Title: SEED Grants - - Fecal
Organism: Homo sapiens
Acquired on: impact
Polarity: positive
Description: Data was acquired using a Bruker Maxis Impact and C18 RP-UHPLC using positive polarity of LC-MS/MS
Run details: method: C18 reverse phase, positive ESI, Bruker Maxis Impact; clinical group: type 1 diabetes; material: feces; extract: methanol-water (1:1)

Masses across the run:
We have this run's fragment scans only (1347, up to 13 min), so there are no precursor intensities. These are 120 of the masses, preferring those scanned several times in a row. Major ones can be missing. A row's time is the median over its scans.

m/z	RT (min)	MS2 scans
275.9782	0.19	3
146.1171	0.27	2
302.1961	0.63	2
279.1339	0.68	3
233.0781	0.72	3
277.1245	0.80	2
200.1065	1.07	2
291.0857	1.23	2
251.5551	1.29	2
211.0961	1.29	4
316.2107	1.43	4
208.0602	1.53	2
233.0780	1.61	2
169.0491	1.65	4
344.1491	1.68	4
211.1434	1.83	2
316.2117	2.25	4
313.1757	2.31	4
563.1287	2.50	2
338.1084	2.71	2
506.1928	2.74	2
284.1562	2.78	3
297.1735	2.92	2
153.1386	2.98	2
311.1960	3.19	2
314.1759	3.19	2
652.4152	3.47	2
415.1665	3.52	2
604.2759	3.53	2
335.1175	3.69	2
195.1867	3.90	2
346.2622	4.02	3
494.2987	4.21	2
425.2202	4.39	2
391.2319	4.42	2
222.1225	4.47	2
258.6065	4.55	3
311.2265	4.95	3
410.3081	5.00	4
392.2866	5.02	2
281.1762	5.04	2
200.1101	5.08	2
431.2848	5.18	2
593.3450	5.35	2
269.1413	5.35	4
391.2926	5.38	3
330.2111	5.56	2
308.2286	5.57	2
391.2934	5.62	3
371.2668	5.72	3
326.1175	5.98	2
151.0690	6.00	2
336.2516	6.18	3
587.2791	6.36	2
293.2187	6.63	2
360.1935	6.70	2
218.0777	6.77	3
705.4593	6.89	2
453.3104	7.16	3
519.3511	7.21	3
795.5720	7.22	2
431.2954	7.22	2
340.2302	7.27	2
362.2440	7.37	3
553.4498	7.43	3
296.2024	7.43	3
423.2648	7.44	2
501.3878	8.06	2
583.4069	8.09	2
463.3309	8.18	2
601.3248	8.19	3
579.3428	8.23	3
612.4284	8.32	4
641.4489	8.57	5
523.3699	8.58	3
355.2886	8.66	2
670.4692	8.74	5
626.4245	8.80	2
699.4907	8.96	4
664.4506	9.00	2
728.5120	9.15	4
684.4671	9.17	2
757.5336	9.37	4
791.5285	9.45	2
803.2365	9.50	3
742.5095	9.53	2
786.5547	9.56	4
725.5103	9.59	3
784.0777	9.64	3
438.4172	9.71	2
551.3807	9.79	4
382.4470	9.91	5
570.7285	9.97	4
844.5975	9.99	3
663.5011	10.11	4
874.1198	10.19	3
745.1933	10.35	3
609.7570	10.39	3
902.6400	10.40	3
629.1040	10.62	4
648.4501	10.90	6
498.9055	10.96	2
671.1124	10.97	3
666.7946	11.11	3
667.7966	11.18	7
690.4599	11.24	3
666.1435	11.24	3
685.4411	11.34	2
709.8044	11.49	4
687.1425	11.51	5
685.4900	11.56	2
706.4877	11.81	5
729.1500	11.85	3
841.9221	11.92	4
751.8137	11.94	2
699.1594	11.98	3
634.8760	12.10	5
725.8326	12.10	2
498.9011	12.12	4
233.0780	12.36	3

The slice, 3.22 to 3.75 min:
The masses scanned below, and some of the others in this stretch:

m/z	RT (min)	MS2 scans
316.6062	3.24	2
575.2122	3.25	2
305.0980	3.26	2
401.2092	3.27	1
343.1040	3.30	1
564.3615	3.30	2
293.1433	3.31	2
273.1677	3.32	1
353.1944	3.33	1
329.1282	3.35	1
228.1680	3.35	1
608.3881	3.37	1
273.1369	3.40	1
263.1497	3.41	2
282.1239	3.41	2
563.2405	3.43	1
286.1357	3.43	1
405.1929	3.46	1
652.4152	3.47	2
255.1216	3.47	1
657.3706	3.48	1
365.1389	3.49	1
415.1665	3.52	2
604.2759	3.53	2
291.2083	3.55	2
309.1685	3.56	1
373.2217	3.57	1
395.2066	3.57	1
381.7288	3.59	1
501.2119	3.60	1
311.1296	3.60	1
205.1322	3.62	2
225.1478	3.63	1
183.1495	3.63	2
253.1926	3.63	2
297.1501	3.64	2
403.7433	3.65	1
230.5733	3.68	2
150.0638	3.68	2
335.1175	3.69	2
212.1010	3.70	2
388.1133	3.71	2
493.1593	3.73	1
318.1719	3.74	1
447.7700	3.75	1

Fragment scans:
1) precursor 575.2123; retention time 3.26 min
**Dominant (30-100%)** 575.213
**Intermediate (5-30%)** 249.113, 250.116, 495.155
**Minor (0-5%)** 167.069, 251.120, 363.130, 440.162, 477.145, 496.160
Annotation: Likely Lyoniside, COc1cc(C2c3c(cc(OC)c(O)c3OC)CC(CO)C2COC2OCC(O)C(O)C2O)cc(OC)c1O or a close isomer (C27H36O12, [M+Na]+).

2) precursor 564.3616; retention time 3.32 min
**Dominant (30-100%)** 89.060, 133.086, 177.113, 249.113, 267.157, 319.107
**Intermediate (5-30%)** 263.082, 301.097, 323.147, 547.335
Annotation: Ion formula C24H54NO13+; adduct and structure open.
Peak formulas, by exact mass:
  547.335 C24H51O13+
  267.157 C15H23O4+
  249.113 C14H17O4+
  177.113 C8H17O4+
  133.086 C6H13O3+
  89.060 C4H9O2+

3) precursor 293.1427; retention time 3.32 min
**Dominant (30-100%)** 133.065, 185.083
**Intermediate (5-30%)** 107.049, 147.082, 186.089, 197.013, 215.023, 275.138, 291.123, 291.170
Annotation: Neutral losses: C6H10O4 to 147.082. Candidate ion formulas, none certain: C16H22ClN2O+ 0.14.

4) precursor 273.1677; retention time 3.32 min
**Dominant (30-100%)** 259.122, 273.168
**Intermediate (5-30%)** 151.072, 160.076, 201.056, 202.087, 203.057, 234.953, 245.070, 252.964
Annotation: Likely inorganic or metal-containing ion. This scan alone may not settle the call.

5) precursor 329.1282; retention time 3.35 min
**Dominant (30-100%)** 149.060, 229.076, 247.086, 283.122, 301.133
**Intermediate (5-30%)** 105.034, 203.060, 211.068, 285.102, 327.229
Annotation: Neutral losses: CO to 301.133, CH2O2 to 283.122. Candidate ion formulas, none certain: C13H21N4O4S+ 0.21.

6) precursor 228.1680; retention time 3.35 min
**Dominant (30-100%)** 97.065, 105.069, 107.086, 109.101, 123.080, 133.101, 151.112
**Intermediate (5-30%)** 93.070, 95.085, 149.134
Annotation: No annotation.

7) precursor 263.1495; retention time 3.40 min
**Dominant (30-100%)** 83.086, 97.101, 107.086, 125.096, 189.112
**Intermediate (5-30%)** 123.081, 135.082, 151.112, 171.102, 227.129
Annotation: Likely the lipid MG 9:1;O2 (C12H22O6, [M+H]+).
Peak formulas, by exact mass:
  227.129 C12H19O4+
  189.112 C9H17O4+
  171.102 C9H15O3+
  151.112 C10H15O+
  135.082 C9H11O+
  125.096 C8H13O+
  123.081 C8H11O+
  107.086 C8H11+
  97.101 C7H13+
  83.086 C6H11+

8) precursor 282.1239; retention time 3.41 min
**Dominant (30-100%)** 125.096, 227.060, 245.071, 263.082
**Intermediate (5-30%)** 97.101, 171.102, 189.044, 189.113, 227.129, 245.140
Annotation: Low-mass fragments fit 97.101 C7H13+. Candidate ion formulas, none certain: C16H16N3O2+ 0.40.

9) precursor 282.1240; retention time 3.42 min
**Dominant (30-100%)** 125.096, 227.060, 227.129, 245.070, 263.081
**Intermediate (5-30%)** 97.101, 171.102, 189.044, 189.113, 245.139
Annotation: Low-mass fragments fit 97.101 C7H13+. Candidate ion formulas, none certain: C16H16N3O2+ 0.13.

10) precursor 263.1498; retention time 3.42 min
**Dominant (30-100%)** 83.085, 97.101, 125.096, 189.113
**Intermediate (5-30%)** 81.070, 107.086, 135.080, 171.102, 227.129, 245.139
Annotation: Level 3: C12H22O6 | [M+H]+ | MG 9:1;O2 or isomer. The places of the oxygens and of any double bond are not determined.
Peak formulas, by exact mass:
  245.139 C12H21O5+
  227.129 C12H19O4+
  189.113 C9H17O4+
  171.102 C9H15O3+
  135.080 C9H11O+
  125.096 C8H13O+
  107.086 C8H11+
  97.101 C7H13+
  83.085 C6H11+
  81.070 C6H9+

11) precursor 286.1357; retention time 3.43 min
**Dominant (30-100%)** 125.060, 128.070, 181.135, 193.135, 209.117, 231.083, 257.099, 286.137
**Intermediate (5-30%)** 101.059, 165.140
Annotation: Low-mass fragments fit 165.140 C10H17N2+.

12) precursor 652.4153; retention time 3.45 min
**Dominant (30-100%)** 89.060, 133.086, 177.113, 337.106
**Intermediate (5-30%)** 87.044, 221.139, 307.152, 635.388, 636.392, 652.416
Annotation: C28H58O15, [M+NH4]+: HO-PEG14-OH or an isomer (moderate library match). OCCOCCOCCOCCOCCOCCOCCOCCOCCOCCOCCOCCOCCOCCO.
Peak formulas, by exact mass:
  652.416 precursor
  635.388 C28H59O15+
  221.139 C10H21O5+
  177.113 C8H17O4+
  133.086 C6H13O3+
  89.060 C4H9O2+
  87.044 C4H7O2+

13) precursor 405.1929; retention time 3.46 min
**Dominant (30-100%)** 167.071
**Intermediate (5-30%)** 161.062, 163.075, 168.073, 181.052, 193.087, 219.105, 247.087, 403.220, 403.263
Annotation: Best ion formula, uncertain: C22H29O7+. This scan alone may not settle the call.
Peak formulas, by exact mass:
  193.087 C11H13O3+
  167.071 C9H11O3+
  163.075 C10H11O2+

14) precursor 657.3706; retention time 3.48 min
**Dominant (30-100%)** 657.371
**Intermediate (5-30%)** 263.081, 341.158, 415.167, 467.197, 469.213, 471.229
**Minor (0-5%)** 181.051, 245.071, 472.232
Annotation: Comes out with scan 12, and together they fit one molecule, C28H58O15, as [M+NH4]+ there and [M+Na]+ here. So this ion is probably C28H58NaO15+.

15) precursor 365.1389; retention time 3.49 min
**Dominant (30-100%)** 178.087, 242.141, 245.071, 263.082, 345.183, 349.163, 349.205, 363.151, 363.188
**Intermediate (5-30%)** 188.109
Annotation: Unassigned.

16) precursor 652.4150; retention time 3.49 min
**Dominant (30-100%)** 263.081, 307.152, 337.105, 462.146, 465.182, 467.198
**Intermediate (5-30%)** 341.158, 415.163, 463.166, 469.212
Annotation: Best ion formula, uncertain: C28H62NO15+. This scan alone may not settle the call.
Peak formulas, by exact mass:
  467.198 C16H35O15+
  341.158 C17H25O7+
  307.152 C17H23O5+

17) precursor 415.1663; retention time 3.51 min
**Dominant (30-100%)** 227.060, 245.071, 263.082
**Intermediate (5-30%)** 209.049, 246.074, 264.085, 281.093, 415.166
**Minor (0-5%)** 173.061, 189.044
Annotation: Candidate ion formulas, none certain: C25H23N2O4+ 0.13.

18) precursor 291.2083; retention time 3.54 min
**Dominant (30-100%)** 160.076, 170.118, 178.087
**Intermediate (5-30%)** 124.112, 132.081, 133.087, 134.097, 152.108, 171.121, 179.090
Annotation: Best ion formula, uncertain: C17H27N2O2+.
Peak formulas, by exact mass:
  178.087 C10H12NO2+
  170.118 C9H16NO2+
  160.076 C10H10NO+
  152.108 C9H14NO+
  134.097 C9H12N+
  132.081 C9H10N+
  124.112 C8H14N+

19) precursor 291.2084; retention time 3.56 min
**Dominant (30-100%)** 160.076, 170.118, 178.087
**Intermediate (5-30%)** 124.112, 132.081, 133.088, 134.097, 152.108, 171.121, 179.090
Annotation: Best ion formula, uncertain: C17H27N2O2+.
Peak formulas, by exact mass:
  178.087 C10H12NO2+
  170.118 C9H16NO2+
  160.076 C10H10NO+
  152.108 C9H14NO+
  134.097 C9H12N+
  132.081 C9H10N+
  124.112 C8H14N+

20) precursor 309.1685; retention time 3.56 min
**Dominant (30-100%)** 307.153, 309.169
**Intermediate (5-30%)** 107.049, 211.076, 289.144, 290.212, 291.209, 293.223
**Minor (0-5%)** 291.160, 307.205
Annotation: Best ion formula, uncertain: C15H26NaO5+. This scan alone may not settle the call.

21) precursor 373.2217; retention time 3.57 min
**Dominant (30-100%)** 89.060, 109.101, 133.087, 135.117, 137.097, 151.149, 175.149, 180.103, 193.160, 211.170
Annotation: Likely formula C19H32O7 ([M+H]+, ion C19H33O7+). Class: Fatty Acyls.
Peak formulas, by exact mass:
  211.170 C13H23O2+
  193.160 C13H21O+
  175.149 C13H19+
  151.149 C11H19+
  137.097 C9H13O+
  135.117 C10H15+
  133.087 C6H13O3+
  109.101 C8H13+
  89.060 C4H9O2+
Candidates for C19H32O7 [M+H]+, with the chance of each:
  CC1=CC(=O)CC(C)(C)C1CCC(C)OC1OC(CO)C(O)C(O)C1O: 0.12
  something else: 0.88

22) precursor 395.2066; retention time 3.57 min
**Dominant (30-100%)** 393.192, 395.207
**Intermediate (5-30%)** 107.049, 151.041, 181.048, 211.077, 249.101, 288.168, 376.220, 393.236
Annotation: Comes out with scan 21, and together they fit one molecule, C19H32O7, as [M+H]+ there and [M+Na]+ here. The ion is then C19H32NaO7+.

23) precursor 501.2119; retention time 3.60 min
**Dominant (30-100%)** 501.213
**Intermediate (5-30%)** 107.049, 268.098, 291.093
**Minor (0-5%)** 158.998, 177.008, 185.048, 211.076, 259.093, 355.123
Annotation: Likely formula C25H34O9 ([M+Na]+, ion C25H34NaO9+).

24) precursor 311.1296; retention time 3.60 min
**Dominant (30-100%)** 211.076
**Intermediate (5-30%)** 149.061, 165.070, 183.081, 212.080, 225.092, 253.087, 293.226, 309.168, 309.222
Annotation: Candidate ion formulas, none certain: C19H19O4+ 0.56. If C19H19O4+: fragment formulas: 253.087 C16H13O3+, 225.092 C15H13O2+, 211.076 C14H11O2+, 183.081 C13H11O+, 165.070 C13H9+, 149.061 C9H9O2+.

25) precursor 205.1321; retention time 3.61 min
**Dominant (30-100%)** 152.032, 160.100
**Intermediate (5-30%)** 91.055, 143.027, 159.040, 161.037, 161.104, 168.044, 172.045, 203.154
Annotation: Best ion formula, uncertain: C10H18N2NaO+. Another ion of the same compound would help confirm this. Much of the strong signal is not assigned to this ion.

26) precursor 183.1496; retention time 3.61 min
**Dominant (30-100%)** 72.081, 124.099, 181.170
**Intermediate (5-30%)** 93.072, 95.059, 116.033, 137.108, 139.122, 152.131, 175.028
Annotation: Best ion formula, uncertain: C10H19N2O+. This scan alone may not settle the call.
Peak formulas, by exact mass:
  139.122 C8H15N2+
  137.108 C8H13N2+
  95.059 C5H7N2+
  72.081 C4H10N+

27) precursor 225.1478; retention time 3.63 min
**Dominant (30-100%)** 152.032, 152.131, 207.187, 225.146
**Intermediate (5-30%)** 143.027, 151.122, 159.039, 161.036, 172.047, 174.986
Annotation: Best ion formula, uncertain: C13H21O3+. This scan alone may not settle the call. Much of the strong signal is not assigned to this ion.

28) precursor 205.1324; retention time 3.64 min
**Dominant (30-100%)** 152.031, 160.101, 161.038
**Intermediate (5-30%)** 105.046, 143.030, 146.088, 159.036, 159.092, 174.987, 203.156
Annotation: Best ion formula, uncertain: C10H18N2NaO+. Another ion of the same compound would help confirm this. Much of the strong signal is not assigned to this ion.

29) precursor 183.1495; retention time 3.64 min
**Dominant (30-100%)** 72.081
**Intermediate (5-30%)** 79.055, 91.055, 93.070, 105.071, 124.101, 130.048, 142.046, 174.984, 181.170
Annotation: Best ion formula, uncertain: C10H19N2O+.
Peak formulas, by exact mass:
  105.071 C8H9+
  93.070 C7H9+
  91.055 C7H7+
  79.055 C6H7+
  72.081 C4H10N+

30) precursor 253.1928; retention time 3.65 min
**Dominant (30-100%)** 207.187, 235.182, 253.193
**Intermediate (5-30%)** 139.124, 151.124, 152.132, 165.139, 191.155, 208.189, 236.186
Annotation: Neutral losses: H2O to 235.182, CH2O2 to 207.187. Candidate ion formulas, none certain: C14H25N2O2+ 0.87. If right, neutral C14H24N2O2, [M+H]+. If C14H25N2O2+: fragment formulas: 235.182 C14H23N2O+, 207.187 C13H23N2+, 191.155 C12H19N2+, 165.139 C10H17N2+, 151.124 C9H15N2+, 139.124 C8H15N2+.

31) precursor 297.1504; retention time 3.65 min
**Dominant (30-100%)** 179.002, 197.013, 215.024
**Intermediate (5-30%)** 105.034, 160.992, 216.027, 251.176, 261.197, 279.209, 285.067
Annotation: Best ion formula, uncertain: C19H21O3+. This scan alone may not settle the call. Much of the strong signal is not assigned to this ion.

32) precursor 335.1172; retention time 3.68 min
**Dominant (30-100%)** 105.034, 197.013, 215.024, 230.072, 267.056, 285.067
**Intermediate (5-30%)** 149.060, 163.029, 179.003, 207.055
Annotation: Likely metal adduct ion.

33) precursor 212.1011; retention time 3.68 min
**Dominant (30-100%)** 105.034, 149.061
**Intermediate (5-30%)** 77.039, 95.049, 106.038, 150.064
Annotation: Candidate ion formulas, none certain: C9H14N3O3+ 0.17.

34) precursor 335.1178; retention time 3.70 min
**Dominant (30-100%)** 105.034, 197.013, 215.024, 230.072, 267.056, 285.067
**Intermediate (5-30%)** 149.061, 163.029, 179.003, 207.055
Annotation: Neutral losses: C5H8 to 267.056. Candidate ion formulas, none certain: C15H19N4O3S+ 0.46.

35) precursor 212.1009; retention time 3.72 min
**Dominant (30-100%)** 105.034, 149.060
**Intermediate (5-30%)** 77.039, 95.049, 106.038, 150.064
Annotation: Candidate ion formulas, none certain: C9H14N3O3+ 0.15.

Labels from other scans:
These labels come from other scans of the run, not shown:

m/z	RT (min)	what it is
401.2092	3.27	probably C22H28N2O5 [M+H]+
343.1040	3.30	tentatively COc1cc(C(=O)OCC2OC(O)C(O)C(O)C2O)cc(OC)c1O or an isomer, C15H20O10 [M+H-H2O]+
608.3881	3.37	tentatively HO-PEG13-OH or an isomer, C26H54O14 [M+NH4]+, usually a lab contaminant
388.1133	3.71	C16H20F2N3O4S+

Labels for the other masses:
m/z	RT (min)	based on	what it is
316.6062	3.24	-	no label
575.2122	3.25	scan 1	likely Lyoniside or an isomer, C27H36O12 [M+Na]+
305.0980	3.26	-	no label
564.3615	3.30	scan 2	C24H54NO13+
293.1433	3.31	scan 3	no label
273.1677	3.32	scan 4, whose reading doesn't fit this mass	no label
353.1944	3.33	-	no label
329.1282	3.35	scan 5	no label
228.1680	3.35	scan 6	no label
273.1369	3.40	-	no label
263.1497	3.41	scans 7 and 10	likely MG 9:1;O2, C12H22O6 [M+H]+
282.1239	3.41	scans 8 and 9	no label
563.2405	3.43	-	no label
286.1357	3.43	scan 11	no label
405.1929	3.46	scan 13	tentatively C22H29O7+
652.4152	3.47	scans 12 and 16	tentatively HO-PEG14-OH or an isomer, C28H58O15 [M+NH4]+, usually a lab contaminant
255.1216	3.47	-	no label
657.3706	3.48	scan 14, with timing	probably [M+Na]+ of the molecule that gives 652.4152 (tentatively HO-PEG14-OH or an isomer), usually a lab contaminant
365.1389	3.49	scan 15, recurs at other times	no label (perhaps background, or a peak's tail)
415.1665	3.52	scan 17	no label
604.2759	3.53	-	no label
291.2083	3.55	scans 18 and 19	tentatively C17H27N2O2+
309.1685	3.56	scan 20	tentatively C15H26NaO5+
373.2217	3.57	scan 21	probably C19H32O7 [M+H]+
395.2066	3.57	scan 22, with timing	probably [M+Na]+ of the molecule that gives 373.2217 (C19H32O7)
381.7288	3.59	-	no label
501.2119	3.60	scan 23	probably C25H34O9 [M+Na]+
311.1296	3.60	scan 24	no label
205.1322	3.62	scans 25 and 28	tentatively C10H18N2NaO+ (the spectrum may be mixed)
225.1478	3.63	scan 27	tentatively C13H21O3+ (the spectrum may be mixed)
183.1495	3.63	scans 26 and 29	tentatively C10H19N2O+
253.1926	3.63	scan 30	no label
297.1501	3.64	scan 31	tentatively C19H21O3+ (the spectrum may be mixed)
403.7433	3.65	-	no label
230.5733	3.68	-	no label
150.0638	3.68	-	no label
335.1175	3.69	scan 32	probably a metal adduct ion
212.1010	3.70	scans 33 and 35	no label
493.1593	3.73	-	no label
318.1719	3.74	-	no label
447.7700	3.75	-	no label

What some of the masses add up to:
- At 3.47 min, 2 masses probably come from one molecule, tentatively HO-PEG14-OH or an isomer (C28H58O15), usually a lab contaminant: 652.4152 [M+NH4]+ and 657.3706 [M+Na]+.
- At 3.57 min, 2 masses probably come from one molecule, C19H32O7: 373.2217 [M+H]+ and 395.2066 [M+Na]+.